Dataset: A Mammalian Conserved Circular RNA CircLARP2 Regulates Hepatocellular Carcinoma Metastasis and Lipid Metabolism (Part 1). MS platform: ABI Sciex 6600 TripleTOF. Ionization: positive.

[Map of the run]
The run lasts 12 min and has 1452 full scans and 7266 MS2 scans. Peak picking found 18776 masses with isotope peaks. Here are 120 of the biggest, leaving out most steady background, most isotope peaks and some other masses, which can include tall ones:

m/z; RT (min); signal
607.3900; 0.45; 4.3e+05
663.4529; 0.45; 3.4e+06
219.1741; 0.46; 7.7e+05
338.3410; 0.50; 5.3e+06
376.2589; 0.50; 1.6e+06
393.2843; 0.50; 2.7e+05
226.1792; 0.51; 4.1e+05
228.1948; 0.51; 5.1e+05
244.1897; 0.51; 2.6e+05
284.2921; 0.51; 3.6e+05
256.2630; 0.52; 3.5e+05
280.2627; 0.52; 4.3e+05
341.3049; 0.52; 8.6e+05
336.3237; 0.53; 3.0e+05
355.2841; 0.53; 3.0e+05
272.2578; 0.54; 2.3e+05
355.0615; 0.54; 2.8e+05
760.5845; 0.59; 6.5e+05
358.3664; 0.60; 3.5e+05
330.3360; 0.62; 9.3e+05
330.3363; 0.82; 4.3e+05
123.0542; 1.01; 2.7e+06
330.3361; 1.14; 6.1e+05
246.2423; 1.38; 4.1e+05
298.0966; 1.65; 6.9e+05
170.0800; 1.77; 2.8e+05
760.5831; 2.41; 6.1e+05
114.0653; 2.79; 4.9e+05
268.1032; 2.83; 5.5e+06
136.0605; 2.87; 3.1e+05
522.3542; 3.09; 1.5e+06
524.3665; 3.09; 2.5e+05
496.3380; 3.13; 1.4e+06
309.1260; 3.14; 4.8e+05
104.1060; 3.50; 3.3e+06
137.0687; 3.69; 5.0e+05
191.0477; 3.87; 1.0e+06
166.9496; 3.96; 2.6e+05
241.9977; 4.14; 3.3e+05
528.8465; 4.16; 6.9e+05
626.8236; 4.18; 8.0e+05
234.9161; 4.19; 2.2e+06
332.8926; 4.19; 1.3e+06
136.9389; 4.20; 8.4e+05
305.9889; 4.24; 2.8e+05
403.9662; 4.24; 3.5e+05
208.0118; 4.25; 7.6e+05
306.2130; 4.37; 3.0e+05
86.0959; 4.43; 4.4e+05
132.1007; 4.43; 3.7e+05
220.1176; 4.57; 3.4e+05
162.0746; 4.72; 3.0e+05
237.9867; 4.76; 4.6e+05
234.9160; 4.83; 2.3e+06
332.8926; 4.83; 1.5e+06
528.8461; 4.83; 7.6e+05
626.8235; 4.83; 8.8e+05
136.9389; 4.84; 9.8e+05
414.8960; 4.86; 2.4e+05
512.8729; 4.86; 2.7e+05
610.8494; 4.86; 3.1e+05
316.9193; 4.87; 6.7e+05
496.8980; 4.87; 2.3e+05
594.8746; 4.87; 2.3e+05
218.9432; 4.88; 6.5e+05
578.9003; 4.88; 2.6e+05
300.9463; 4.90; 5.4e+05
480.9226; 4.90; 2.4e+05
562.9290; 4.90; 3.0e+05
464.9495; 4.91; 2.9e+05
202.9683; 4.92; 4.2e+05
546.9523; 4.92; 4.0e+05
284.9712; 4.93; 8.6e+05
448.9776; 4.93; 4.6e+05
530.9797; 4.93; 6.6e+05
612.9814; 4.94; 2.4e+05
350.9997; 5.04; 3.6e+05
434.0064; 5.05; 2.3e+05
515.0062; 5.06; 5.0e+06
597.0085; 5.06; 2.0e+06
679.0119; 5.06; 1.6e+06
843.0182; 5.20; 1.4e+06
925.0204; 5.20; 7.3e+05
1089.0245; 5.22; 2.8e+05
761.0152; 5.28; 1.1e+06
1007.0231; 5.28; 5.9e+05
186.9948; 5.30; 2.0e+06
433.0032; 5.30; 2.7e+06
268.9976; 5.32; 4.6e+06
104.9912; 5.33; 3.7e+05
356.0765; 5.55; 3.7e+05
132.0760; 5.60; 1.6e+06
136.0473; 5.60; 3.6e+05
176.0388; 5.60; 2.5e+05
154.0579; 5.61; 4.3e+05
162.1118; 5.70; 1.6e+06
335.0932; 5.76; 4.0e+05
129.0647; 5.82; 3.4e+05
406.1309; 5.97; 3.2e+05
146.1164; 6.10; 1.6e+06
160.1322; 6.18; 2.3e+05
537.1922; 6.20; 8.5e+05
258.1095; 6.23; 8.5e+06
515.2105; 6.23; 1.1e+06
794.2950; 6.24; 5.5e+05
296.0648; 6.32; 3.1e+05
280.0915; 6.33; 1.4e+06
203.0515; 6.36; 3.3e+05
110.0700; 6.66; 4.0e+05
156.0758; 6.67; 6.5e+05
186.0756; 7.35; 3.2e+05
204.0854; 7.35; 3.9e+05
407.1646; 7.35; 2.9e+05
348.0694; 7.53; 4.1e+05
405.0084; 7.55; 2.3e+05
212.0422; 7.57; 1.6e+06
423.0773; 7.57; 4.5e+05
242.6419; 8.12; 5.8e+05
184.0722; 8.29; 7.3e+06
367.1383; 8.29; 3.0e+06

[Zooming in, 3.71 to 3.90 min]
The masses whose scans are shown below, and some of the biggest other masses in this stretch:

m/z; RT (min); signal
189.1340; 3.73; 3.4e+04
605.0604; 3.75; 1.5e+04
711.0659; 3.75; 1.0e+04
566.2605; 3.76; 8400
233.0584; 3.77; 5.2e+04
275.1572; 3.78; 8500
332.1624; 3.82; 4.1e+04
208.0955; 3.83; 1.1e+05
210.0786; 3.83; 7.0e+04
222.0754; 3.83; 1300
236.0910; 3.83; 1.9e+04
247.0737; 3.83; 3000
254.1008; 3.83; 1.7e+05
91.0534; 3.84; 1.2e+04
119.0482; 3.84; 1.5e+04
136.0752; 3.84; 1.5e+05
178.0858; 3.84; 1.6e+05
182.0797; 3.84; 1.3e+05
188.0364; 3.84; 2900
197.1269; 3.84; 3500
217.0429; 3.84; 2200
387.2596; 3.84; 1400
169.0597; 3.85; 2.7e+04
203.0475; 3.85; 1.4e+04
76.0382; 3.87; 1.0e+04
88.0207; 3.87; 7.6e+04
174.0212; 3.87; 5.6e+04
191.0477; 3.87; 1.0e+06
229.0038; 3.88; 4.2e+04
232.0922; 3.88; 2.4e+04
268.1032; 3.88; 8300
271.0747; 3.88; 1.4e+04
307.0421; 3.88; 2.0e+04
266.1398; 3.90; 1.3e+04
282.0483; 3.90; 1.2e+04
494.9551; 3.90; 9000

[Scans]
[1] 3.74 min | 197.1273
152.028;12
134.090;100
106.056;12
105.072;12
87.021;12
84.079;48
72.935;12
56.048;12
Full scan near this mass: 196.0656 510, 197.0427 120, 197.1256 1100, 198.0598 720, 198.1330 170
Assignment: Composition C10H17N2O2+; not identified further. This scan alone may not settle the call. Some main peaks are unassigned, so the spectrum may be mixed.

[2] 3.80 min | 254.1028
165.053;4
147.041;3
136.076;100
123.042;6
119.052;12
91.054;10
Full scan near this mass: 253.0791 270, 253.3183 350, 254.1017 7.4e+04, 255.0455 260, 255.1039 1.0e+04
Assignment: [M+H]+ of C12H15NO5; best candidate, uncertain: N-Lactoyl-tyrosine (N-Lac-Tyr), CC(O)C(=O)NC(Cc1ccc(O)cc1)C(=O)O.
Assigned peaks: m/z 91.054 C7H7+; m/z 136.076 C8H10NO+
Chance of each structure for C12H15NO5 [M+H]+: N-Lactoyl-tyrosine (N-Lac-Tyr), CC(O)C(=O)NC(Cc1ccc(O)cc1)C(=O)O 0.67; other 0.33

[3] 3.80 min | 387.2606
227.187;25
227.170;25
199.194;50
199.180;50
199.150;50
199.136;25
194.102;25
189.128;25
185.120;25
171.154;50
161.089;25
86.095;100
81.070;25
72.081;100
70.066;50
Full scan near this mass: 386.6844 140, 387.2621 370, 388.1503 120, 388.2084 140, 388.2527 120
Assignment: C18H35N4O5+; most likely C18H34N4O5 as [M+H]+. No structure assigned. This scan alone may not settle the call. The spectrum may be mixed.
Assigned peaks: m/z 70.066 C4H8N+; m/z 72.081 C4H10N+; m/z 81.070 C6H9+; m/z 86.095 C5H12N+; m/z 189.128 C13H17O+; m/z 194.102 C7H16NO5+; m/z 199.180 C11H23N2O+; m/z 227.187 C11H23N4O+
Chance of each structure for C18H34N4O5 [M+H]+: CC(NC(=O)C(NC(=O)C(NC(=O)C(N)C(C)C)C(C)C)C(C)C)C(=O)O (in silico) 0.12; other 0.88

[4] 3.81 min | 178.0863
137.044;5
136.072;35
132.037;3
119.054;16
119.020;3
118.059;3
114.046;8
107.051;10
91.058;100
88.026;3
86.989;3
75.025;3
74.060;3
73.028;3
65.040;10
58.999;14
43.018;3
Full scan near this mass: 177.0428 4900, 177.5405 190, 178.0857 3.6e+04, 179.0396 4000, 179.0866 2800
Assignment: Composition C10H12NO2+; not identified further. This scan alone may not settle the call. Some main peaks are unassigned, so the spectrum may be mixed.

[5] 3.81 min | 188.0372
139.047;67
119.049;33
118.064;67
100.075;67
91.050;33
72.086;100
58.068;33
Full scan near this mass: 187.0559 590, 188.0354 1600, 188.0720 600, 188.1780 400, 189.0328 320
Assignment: Ion formula probably C7H10NO3S+. Another ion of the same compound would help confirm this. Some main peaks are unassigned, so the spectrum may be mixed.

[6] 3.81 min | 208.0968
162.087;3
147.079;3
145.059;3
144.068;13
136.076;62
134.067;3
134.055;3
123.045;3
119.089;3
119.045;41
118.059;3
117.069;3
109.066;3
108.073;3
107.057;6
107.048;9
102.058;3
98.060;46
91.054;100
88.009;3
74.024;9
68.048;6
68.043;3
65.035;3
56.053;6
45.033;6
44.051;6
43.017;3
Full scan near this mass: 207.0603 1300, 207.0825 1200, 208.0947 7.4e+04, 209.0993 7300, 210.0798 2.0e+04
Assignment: Composition C11H14NO3+; not identified further.
Assigned peaks: m/z 45.033 C2H5O+; m/z 68.048 C4H6N+; m/z 74.024 C2H4NO2+; m/z 91.054 C7H7+; m/z 98.060 C5H8NO+; m/z 107.048 C7H7O+; m/z 136.076 C8H10NO+ (loss of C3H4O2)

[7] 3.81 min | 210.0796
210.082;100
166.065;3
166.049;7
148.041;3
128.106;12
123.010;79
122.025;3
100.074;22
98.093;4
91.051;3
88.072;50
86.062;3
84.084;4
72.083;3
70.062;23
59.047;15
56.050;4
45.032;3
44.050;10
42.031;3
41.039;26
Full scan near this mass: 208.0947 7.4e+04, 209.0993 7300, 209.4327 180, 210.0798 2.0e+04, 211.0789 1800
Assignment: Fragments with one fitting formula: 56.050 C3H6N+, 44.050 C2H6N+, 41.039 C3H5+. No confident formula. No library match.

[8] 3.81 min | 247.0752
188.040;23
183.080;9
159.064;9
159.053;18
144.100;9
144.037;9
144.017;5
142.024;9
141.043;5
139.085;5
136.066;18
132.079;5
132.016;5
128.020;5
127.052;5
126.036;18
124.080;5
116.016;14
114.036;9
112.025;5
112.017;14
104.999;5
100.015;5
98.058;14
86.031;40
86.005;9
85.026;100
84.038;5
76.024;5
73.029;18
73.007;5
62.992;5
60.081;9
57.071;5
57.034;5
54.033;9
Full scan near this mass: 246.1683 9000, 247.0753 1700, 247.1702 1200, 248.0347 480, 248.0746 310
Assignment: Fragments with one fitting formula: 73.029 C3H5O2+, 60.081 C3H10N+, 54.033 C3H4N+. No confident formula. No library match.

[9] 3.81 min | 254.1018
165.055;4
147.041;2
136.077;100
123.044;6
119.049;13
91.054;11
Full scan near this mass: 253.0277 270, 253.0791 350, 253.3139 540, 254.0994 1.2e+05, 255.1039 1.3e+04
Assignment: Ion formula probably C12H16NO5+. Another ion of the same compound would help confirm this. Some main peaks are unassigned, so the spectrum may be mixed.

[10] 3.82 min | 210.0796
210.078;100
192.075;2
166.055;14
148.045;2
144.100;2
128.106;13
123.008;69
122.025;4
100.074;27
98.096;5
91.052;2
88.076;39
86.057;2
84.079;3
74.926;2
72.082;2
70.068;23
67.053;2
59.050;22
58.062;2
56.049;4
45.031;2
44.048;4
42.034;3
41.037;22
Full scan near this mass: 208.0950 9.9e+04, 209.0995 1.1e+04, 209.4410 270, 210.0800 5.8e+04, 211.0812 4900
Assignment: Likely 3[N-Morpholino]propane sulfonic acid, O=S(=O)(O)CCCN1CCOCC1 (C7H15NO4S, [M+H]+).

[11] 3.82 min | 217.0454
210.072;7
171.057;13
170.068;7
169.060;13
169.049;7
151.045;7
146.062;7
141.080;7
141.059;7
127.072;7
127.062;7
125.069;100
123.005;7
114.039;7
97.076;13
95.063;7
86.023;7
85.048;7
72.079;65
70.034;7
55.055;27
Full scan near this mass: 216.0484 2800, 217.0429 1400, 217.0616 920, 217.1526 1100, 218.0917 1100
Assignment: Ion formula probably C8H11N2O3S+. What was isolated is the M+2 isotope of that ion. The spectrum may be mixed.

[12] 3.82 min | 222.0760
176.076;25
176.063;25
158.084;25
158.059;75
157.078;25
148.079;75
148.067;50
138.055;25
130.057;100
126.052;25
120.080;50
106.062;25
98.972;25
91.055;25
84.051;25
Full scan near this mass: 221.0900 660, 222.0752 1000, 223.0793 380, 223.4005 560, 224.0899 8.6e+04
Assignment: Losses from the precursor: CH2O2 + H2O to 158.059. Fragments with one fitting formula: 91.055 C7H7+. Commonly read as 91.055 (benzyl or tropylium), though other structures fit. No confident formula. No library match.

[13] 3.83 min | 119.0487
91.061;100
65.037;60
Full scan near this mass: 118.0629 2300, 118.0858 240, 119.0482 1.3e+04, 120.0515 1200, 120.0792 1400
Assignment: Appears at about the same time as scan 9, which has this ion among its fragments, so it may be a piece broken off in the ion source. From this scan alone: Ion formula probably C8H7O+. Possibly formed in the source. Some main peaks are unassigned, so the spectrum may be mixed.

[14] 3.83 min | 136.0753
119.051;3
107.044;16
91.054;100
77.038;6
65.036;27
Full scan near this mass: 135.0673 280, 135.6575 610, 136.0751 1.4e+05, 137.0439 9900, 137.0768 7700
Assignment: Elutes with scan 2, which has this ion among its fragments, so it may be a piece broken off in the ion source. Without that clue: Composition C8H10NO+; not identified further. Possibly formed in the source.
Assigned peaks: m/z 77.038 C6H5+ (loss of C2H5NO); m/z 91.054 C7H7+ (loss of CH3NO)

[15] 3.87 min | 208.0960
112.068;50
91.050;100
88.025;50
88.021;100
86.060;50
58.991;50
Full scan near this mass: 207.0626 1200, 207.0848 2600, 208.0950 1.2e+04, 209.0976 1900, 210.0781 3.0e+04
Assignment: Composition C11H14NO3+; not identified further. This scan alone may not settle the call. Some main peaks are unassigned, so the spectrum may be mixed.

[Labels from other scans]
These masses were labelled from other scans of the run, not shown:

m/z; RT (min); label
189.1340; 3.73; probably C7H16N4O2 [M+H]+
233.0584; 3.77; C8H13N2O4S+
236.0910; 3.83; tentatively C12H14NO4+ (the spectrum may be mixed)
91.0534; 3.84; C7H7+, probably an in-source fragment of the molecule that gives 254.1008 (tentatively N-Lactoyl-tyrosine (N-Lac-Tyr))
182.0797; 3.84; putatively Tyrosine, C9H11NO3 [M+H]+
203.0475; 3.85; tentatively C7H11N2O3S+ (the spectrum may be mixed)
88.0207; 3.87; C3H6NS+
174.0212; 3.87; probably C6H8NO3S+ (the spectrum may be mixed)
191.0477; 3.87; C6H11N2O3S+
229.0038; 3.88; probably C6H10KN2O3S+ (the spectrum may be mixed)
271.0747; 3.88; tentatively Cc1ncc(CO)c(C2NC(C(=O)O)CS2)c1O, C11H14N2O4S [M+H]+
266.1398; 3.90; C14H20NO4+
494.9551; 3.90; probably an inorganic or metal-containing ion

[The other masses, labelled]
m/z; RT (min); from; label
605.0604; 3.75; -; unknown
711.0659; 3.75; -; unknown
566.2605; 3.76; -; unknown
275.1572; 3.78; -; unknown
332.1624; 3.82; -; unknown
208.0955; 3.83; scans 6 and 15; C11H14NO3+
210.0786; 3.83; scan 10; likely 3[N-Morpholino]propane sulfonic acid, C7H15NO4S [M+H]+, usually a lab contaminant
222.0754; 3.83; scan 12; unknown
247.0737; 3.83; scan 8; unknown
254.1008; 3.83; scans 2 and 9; tentatively N-Lactoyl-tyrosine (N-Lac-Tyr), C12H15NO5 [M+H]+
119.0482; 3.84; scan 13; tentatively C8H7O+ (the spectrum may be mixed)
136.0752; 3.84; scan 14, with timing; C8H10NO+, probably an in-source fragment of the molecule that gives 254.1008 (tentatively N-Lactoyl-tyrosine (N-Lac-Tyr))
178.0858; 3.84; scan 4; probably C10H12NO2+ (the spectrum may be mixed)
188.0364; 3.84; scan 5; tentatively C7H10NO3S+ (the spectrum may be mixed)
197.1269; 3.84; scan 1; probably C10H17N2O2+ (the spectrum may be mixed)
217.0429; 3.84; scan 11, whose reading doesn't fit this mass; unknown
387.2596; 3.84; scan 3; probably C18H34N4O5 [M+H]+ (the spectrum may be mixed)
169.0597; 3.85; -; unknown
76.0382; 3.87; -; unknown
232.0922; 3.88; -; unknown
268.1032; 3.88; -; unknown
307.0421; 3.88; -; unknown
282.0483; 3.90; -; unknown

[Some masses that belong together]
- At 3.83 min, 3 masses probably come from one molecule, tentatively N-Lactoyl-tyrosine (N-Lac-Tyr) (C12H15NO5): 254.1008 [M+H]+, 91.0534 fragment and 136.0752 fragment.